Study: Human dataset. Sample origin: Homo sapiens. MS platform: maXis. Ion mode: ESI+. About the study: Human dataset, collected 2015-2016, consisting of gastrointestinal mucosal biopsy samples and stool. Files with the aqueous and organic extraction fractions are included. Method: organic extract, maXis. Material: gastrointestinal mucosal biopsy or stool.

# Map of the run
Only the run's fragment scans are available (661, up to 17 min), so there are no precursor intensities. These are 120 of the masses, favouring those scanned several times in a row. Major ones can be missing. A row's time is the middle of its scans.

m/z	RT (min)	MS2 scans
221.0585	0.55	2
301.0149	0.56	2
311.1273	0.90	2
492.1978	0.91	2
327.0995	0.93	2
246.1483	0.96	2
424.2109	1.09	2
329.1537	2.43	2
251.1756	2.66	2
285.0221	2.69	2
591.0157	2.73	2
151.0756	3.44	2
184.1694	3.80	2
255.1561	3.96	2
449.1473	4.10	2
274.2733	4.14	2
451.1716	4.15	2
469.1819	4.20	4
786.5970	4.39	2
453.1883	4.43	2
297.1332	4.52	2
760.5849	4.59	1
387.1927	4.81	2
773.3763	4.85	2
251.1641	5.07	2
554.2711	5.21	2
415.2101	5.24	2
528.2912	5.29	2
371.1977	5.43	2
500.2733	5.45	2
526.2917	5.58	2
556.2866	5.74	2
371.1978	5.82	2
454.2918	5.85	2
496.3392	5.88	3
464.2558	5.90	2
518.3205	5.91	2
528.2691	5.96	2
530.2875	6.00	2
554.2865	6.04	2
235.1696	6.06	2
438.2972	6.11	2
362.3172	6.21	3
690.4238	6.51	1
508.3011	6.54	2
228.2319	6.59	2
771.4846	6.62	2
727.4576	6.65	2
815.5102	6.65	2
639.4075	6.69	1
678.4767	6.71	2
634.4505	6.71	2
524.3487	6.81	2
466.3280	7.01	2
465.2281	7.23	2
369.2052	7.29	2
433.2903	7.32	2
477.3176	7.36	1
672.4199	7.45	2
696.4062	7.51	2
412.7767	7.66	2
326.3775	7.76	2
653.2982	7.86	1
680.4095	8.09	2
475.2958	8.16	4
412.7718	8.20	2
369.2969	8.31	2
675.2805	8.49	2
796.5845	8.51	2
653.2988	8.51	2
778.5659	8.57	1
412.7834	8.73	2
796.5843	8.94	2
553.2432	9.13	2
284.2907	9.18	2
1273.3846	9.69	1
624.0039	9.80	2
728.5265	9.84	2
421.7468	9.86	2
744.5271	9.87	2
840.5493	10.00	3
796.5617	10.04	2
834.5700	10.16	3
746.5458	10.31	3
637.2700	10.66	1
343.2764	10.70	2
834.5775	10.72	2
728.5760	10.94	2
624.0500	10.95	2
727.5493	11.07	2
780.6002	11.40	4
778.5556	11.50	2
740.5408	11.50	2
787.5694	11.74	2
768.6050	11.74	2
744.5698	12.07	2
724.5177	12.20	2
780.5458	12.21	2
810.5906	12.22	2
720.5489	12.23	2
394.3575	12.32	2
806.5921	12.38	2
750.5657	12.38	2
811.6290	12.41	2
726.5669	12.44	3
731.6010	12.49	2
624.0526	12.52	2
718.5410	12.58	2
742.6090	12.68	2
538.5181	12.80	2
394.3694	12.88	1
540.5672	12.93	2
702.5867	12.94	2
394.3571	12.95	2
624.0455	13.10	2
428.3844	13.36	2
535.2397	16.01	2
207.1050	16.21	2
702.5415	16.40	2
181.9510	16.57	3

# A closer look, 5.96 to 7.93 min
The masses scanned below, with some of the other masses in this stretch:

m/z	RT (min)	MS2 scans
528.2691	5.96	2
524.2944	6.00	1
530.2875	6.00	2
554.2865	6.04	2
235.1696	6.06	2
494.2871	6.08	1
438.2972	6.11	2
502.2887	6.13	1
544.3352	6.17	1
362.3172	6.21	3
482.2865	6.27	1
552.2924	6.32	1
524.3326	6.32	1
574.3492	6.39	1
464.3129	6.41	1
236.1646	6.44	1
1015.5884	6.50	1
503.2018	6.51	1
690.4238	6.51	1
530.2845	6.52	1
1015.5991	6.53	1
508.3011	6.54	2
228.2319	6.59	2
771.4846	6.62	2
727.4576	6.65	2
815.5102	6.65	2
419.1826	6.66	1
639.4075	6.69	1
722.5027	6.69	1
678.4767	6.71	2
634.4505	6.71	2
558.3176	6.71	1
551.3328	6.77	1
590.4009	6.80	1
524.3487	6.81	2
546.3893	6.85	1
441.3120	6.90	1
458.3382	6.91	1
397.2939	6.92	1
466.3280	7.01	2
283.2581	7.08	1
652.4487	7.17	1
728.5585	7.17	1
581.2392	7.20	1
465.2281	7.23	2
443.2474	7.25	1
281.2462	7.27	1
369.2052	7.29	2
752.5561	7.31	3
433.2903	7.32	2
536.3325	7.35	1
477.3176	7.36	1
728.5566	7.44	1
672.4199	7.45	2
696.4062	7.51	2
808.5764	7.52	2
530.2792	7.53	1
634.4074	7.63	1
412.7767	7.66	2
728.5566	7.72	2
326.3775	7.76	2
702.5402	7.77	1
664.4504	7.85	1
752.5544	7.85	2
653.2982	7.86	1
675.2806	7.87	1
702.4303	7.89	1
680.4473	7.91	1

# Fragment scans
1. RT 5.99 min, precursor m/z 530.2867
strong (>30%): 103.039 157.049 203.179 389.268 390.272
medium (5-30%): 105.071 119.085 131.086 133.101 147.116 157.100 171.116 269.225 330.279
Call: C26H45NO8P+; most likely C26H44NO8P as [M+H]+. No structure assigned. Likely class: Glycerophospholipids.
Ranked candidates for C26H44NO8P [M+H]+: CCCCCC=CCC=CCC=CCC=CCCCC(=O)OCC(COP(=O)(O)OCCN)OC=O (in silico) (0.07) | CCCCCC=CCC=CCC=CCC=CCCCC(=O)OC(COC=O)COP(=O)(O)OCCN (in silico) (0.06) | not listed (0.87)

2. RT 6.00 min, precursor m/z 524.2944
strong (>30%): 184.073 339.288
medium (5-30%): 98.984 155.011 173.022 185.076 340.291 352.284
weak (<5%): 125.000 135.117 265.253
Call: Lipid LPS 18:1 (C24H46NO9P, [M+H]+); chains and positions are not fixed.

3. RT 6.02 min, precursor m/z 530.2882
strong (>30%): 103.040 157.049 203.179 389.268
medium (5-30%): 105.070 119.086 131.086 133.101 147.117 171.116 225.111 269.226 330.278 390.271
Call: C26H45NO8P+; most likely C26H44NO8P as [M+H]+. No structure assigned.
Ranked candidates for C26H44NO8P [M+H]+: CCCCCC=CCC=CCC=CCC=CCCCC(=O)OCC(COP(=O)(O)OCCN)OC=O (in silico) (0.07) | CCCCCC=CCC=CCC=CCC=CCCCC(=O)OC(COC=O)COP(=O)(O)OCCN (in silico) (0.06) | not listed (0.87)

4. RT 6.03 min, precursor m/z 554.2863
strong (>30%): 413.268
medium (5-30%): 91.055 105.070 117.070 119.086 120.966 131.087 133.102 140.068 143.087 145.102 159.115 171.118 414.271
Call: C28H45NO8P+ fits the precursor's mass; [M+H]+ of C28H44NO8P. Structure not assigned.

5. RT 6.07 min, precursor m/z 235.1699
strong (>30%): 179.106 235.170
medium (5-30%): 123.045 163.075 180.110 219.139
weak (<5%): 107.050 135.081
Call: Likely 3,5-Ditert-butyl-4-hydroxybenzaldehyde, CC(C)(C)c1cc(C=O)cc(C(C)(C)C)c1O (C15H22O2, [M+H]+).
Ranked candidates for C15H22O2 [M+H]+: 3,5-Ditert-butyl-4-hydroxybenzaldehyde, CC(C)(C)c1cc(C=O)cc(C(C)(C)C)c1O (0.89) | 3,5-Di-tert-butylsalicylaldehyde, CC(C)(C)c1cc(C=O)c(O)c(C(C)(C)C)c1 (0.05) | not listed (0.06)

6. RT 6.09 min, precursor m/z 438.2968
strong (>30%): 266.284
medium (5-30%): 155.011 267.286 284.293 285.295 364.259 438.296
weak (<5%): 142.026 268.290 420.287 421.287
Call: Tentative: LPE O-16:1 (C21H44NO6P, [M+H]+). The chain is known only by its carbons and double bonds. Compound class: ether lysophosphatidylethanolamine.

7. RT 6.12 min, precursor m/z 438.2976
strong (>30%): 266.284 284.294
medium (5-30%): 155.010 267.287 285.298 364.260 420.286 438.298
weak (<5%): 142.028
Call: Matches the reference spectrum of LPE O-16:1: C21H44NO6P, ion [M+H]+. (ether lysophosphatidylethanolamine)

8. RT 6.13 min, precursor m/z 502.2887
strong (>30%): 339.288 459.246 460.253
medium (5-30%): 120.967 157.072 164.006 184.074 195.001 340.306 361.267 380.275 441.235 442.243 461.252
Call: The ion is C23H46NNaO7P+. Likely class: Glycerophospholipids.

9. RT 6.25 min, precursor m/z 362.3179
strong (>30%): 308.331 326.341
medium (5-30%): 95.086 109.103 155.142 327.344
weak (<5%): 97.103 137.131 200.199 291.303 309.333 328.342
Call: Tentative composition C21H45ClNO+.

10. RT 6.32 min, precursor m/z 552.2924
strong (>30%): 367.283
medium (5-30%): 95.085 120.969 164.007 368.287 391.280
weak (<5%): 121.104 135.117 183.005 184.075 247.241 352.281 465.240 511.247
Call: The ion is C25H47NO10P+.

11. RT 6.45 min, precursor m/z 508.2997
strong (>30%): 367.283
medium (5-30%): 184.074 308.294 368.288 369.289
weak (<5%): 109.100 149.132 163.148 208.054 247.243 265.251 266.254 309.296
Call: The ion is C24H47NO8P+.

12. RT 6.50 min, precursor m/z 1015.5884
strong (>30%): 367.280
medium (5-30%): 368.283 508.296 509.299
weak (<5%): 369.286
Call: The ion is C48H93N2O16P2+. Likely class: Glycerophospholipids.
Ranked candidates for C24H46NO8P [2M+H]+: CCCCCCCCC=CCCCCCCCC(=O)OCC(COP(=O)(O)OCCN)OC=O (in silico) (0.13) | CCCCCCCCC=CCCCCCCCC(=O)OC(COC=O)COP(=O)(O)OCCN (in silico) (0.08) | not listed (0.79)

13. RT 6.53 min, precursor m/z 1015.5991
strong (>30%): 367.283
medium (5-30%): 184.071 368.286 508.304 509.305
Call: The ion is C48H93N2O16P2+. Likely class: Glycerophospholipids.
Ranked candidates for C24H46NO8P [2M+H]+: CCCCCCCCC=CCCCCCCCC(=O)OCC(COP(=O)(O)OCCN)OC=O (in silico) (0.13) | CCCCCCCCC=CCCCCCCCC(=O)OC(COC=O)COP(=O)(O)OCCN (in silico) (0.08) | not listed (0.79)

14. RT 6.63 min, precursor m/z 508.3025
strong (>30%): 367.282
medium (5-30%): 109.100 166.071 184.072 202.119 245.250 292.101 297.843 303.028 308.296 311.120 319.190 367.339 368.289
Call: Tentative composition C24H47NO8P+.

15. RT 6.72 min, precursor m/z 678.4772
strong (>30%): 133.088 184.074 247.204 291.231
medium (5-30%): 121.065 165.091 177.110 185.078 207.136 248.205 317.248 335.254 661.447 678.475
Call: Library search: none. Formula: undetermined. Losses from the precursor: NH3 to 661.447. Fragments with one fitting formula: 121.065 C8H9O+.

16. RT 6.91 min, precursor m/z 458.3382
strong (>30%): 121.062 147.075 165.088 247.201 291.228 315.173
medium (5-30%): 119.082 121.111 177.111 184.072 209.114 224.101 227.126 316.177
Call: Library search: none. Formula: undetermined. Fragments with one fitting formula: 147.075 C5H11N2O3+.

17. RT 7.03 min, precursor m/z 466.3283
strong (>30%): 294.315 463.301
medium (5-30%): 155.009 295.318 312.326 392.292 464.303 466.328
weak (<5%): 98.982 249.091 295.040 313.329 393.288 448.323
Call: C23H49NO6P+; most likely C23H48NO6P as [M+H]+. No structure assigned. Likely class: Glycerophospholipids.
Ranked candidates for C23H48NO6P [M+H]+: CCCCCCCCC=CCCCCCCCCNCCOP(=O)(O)OCC(O)CO (in silico) (0.09) | not listed (0.91)

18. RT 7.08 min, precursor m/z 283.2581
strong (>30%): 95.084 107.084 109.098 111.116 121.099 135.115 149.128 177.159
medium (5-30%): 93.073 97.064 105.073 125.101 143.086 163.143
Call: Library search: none. Formula: undetermined.

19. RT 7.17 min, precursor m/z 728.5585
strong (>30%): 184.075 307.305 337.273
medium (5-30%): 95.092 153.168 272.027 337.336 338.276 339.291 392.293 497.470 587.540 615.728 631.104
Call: The ion is C41H79NO7P+. Likely class: Glycerophospholipids.

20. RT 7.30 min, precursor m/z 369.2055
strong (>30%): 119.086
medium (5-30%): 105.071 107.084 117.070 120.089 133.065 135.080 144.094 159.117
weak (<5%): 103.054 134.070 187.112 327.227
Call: The ion is C23H29O4+. Likely class: Benzene and substituted derivatives.
Ranked candidates for C23H28O4 [M+H]+: Cc1ccc(C2OCC3(CO2)COC(c2ccc(C)cc2C)OC3)c(C)c1 (0.06) | Cc1cc(C)cc(C2OCC3(CO2)COC(c2cc(C)cc(C)c2)OC3)c1 (0.05) | Cc1ccc(C2OCC3(CO2)COC(c2ccc(C)c(C)c2)OC3)cc1C (in silico) (0.05) | Cc1ccc(C)c(C2OCC3(CO2)COC(c2cc(C)ccc2C)OC3)c1 (0.04) | Cc1cccc(C)c1C1OCC2(CO1)COC(c1c(C)cccc1C)OC2 (0.03) | not listed (0.77)

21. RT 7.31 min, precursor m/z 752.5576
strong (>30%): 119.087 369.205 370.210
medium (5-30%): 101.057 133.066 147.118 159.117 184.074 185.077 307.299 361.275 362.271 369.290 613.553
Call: Tentative composition C43H79NO7P+. Likely class: Glycerophospholipids.

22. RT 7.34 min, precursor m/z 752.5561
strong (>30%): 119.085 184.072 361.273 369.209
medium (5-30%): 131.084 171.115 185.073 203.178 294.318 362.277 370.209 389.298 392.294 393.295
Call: The ion is C43H79NO7P+.

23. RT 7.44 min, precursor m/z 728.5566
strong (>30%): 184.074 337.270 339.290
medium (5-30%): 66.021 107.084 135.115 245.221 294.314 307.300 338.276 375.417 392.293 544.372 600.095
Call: C41H79NO7P+; most likely C41H78NO7P as [M+H]+. No structure assigned. Likely class: Glycerophospholipids.

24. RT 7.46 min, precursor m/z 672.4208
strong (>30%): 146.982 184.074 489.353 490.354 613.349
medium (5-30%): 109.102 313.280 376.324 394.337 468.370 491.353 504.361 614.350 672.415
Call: Probably PC 25:1;O, C33H64NO9P, as [M+Na]+.

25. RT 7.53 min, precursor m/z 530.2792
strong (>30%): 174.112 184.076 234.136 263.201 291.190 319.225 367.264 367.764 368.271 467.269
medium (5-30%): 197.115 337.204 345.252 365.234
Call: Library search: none. Formula: undetermined.

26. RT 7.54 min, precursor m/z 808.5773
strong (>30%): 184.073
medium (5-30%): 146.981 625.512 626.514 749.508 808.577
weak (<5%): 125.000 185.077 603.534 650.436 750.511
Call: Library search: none. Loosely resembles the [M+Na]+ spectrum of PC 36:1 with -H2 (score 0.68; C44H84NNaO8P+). Formula: undetermined.

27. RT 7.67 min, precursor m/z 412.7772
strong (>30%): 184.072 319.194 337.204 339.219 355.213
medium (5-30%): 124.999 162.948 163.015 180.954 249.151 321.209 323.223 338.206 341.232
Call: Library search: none. Formula: undetermined.

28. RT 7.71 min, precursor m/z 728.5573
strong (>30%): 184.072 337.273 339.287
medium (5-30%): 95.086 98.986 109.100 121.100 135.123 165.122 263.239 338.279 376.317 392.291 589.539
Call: C41H79NO7P+; most likely C41H78NO7P as [M+H]+. No structure assigned.

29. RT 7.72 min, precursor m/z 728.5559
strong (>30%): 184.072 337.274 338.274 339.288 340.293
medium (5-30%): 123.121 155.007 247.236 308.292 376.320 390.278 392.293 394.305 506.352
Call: The ion is C41H79NO7P+. Likely class: Glycerophospholipids.

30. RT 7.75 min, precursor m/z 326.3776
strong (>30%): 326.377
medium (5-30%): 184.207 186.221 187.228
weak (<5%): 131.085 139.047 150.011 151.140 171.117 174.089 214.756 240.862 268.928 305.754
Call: Tentatively Didecyl-dimethylammonium, CCCCCCCCCC[N+](C)(C)CCCCCCCCCC or a related isomer (C22H48N, [M]+). Likely class: Organonitrogen compounds.

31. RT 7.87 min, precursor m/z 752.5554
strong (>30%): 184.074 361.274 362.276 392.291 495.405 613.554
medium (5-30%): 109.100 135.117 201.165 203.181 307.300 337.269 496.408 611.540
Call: The ion is C43H79NO7P+. Likely class: Glycerophospholipids.

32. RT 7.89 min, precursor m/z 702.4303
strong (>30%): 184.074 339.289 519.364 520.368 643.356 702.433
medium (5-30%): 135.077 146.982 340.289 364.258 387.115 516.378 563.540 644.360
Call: C34H66NNaO10P+; most likely C34H66NO10P as [M+Na]+. No structure assigned. Likely class: Glycerophospholipids. This scan alone may not settle the call.

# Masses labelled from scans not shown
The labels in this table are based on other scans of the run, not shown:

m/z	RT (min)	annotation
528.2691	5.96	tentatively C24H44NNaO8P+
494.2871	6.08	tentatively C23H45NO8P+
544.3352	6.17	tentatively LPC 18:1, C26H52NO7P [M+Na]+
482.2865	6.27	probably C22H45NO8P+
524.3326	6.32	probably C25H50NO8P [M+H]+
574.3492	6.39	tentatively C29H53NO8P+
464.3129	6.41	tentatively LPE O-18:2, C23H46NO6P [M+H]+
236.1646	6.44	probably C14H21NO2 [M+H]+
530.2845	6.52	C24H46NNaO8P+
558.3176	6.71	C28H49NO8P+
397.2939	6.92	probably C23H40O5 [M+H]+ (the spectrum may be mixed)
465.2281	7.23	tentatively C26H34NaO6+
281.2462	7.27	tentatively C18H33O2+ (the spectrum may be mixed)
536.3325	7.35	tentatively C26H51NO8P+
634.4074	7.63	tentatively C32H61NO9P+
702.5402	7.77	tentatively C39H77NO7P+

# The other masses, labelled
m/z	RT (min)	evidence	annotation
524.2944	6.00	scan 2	LPS 18:1, C24H46NO9P [M+H]+
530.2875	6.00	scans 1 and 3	probably C26H44NO8P [M+H]+
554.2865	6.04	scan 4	probably C28H44NO8P [M+H]+
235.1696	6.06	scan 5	likely 3,5-Ditert-butyl-4-hydroxybenzaldehyde, C15H22O2 [M+H]+, usually a lab contaminant
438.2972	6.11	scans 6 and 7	putatively LPE O-16:1, C21H44NO6P [M+H]+
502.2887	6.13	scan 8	C23H46NNaO7P+
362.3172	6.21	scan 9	tentatively C21H45ClNO+
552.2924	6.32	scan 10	C25H47NO10P+
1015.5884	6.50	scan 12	C48H93N2O16P2+
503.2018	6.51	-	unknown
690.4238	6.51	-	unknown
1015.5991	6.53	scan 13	C48H93N2O16P2+
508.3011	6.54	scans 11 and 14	C24H47NO8P+
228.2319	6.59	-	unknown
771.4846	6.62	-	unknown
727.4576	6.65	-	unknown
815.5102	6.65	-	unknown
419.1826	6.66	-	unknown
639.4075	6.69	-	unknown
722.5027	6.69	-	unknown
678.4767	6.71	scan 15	unknown
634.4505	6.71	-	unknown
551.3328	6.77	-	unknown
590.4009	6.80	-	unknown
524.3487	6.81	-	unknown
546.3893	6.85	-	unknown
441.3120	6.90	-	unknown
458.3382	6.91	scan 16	unknown
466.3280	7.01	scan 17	probably C23H48NO6P [M+H]+
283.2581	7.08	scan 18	unknown
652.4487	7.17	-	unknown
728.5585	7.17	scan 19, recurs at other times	C41H79NO7P+ (perhaps background, or a peak's tail)
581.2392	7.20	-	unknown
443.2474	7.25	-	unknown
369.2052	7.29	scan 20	C23H29O4+
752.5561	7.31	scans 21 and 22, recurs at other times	tentatively C43H79NO7P+ (perhaps background, or a peak's tail)
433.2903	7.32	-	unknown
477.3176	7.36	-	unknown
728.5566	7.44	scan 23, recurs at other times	probably C41H78NO7P [M+H]+ (perhaps background, or a peak's tail)
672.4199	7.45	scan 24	likely PC 25:1;O, C33H64NO9P [M+Na]+
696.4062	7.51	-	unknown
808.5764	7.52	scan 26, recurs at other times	unknown (perhaps background, or a peak's tail)
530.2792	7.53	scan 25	unknown
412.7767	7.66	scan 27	unknown
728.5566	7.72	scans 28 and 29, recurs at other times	probably C41H78NO7P [M+H]+ (perhaps background, or a peak's tail)
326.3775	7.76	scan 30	tentatively Didecyl-dimethylammonium or an isomer, C22H48N [M]+, usually a lab contaminant
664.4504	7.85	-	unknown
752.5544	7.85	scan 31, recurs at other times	C43H79NO7P+ (perhaps background, or a peak's tail)
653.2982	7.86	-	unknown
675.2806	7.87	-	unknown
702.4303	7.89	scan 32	probably C34H66NO10P [M+Na]+
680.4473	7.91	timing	probably [M+H]+ of the molecule that gives 702.4303 (C34H66NO10P)

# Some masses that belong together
- At 7.89 min, 2 masses probably come from one molecule, C34H66NO10P: 702.4303 [M+Na]+ and 680.4473 [M+H]+.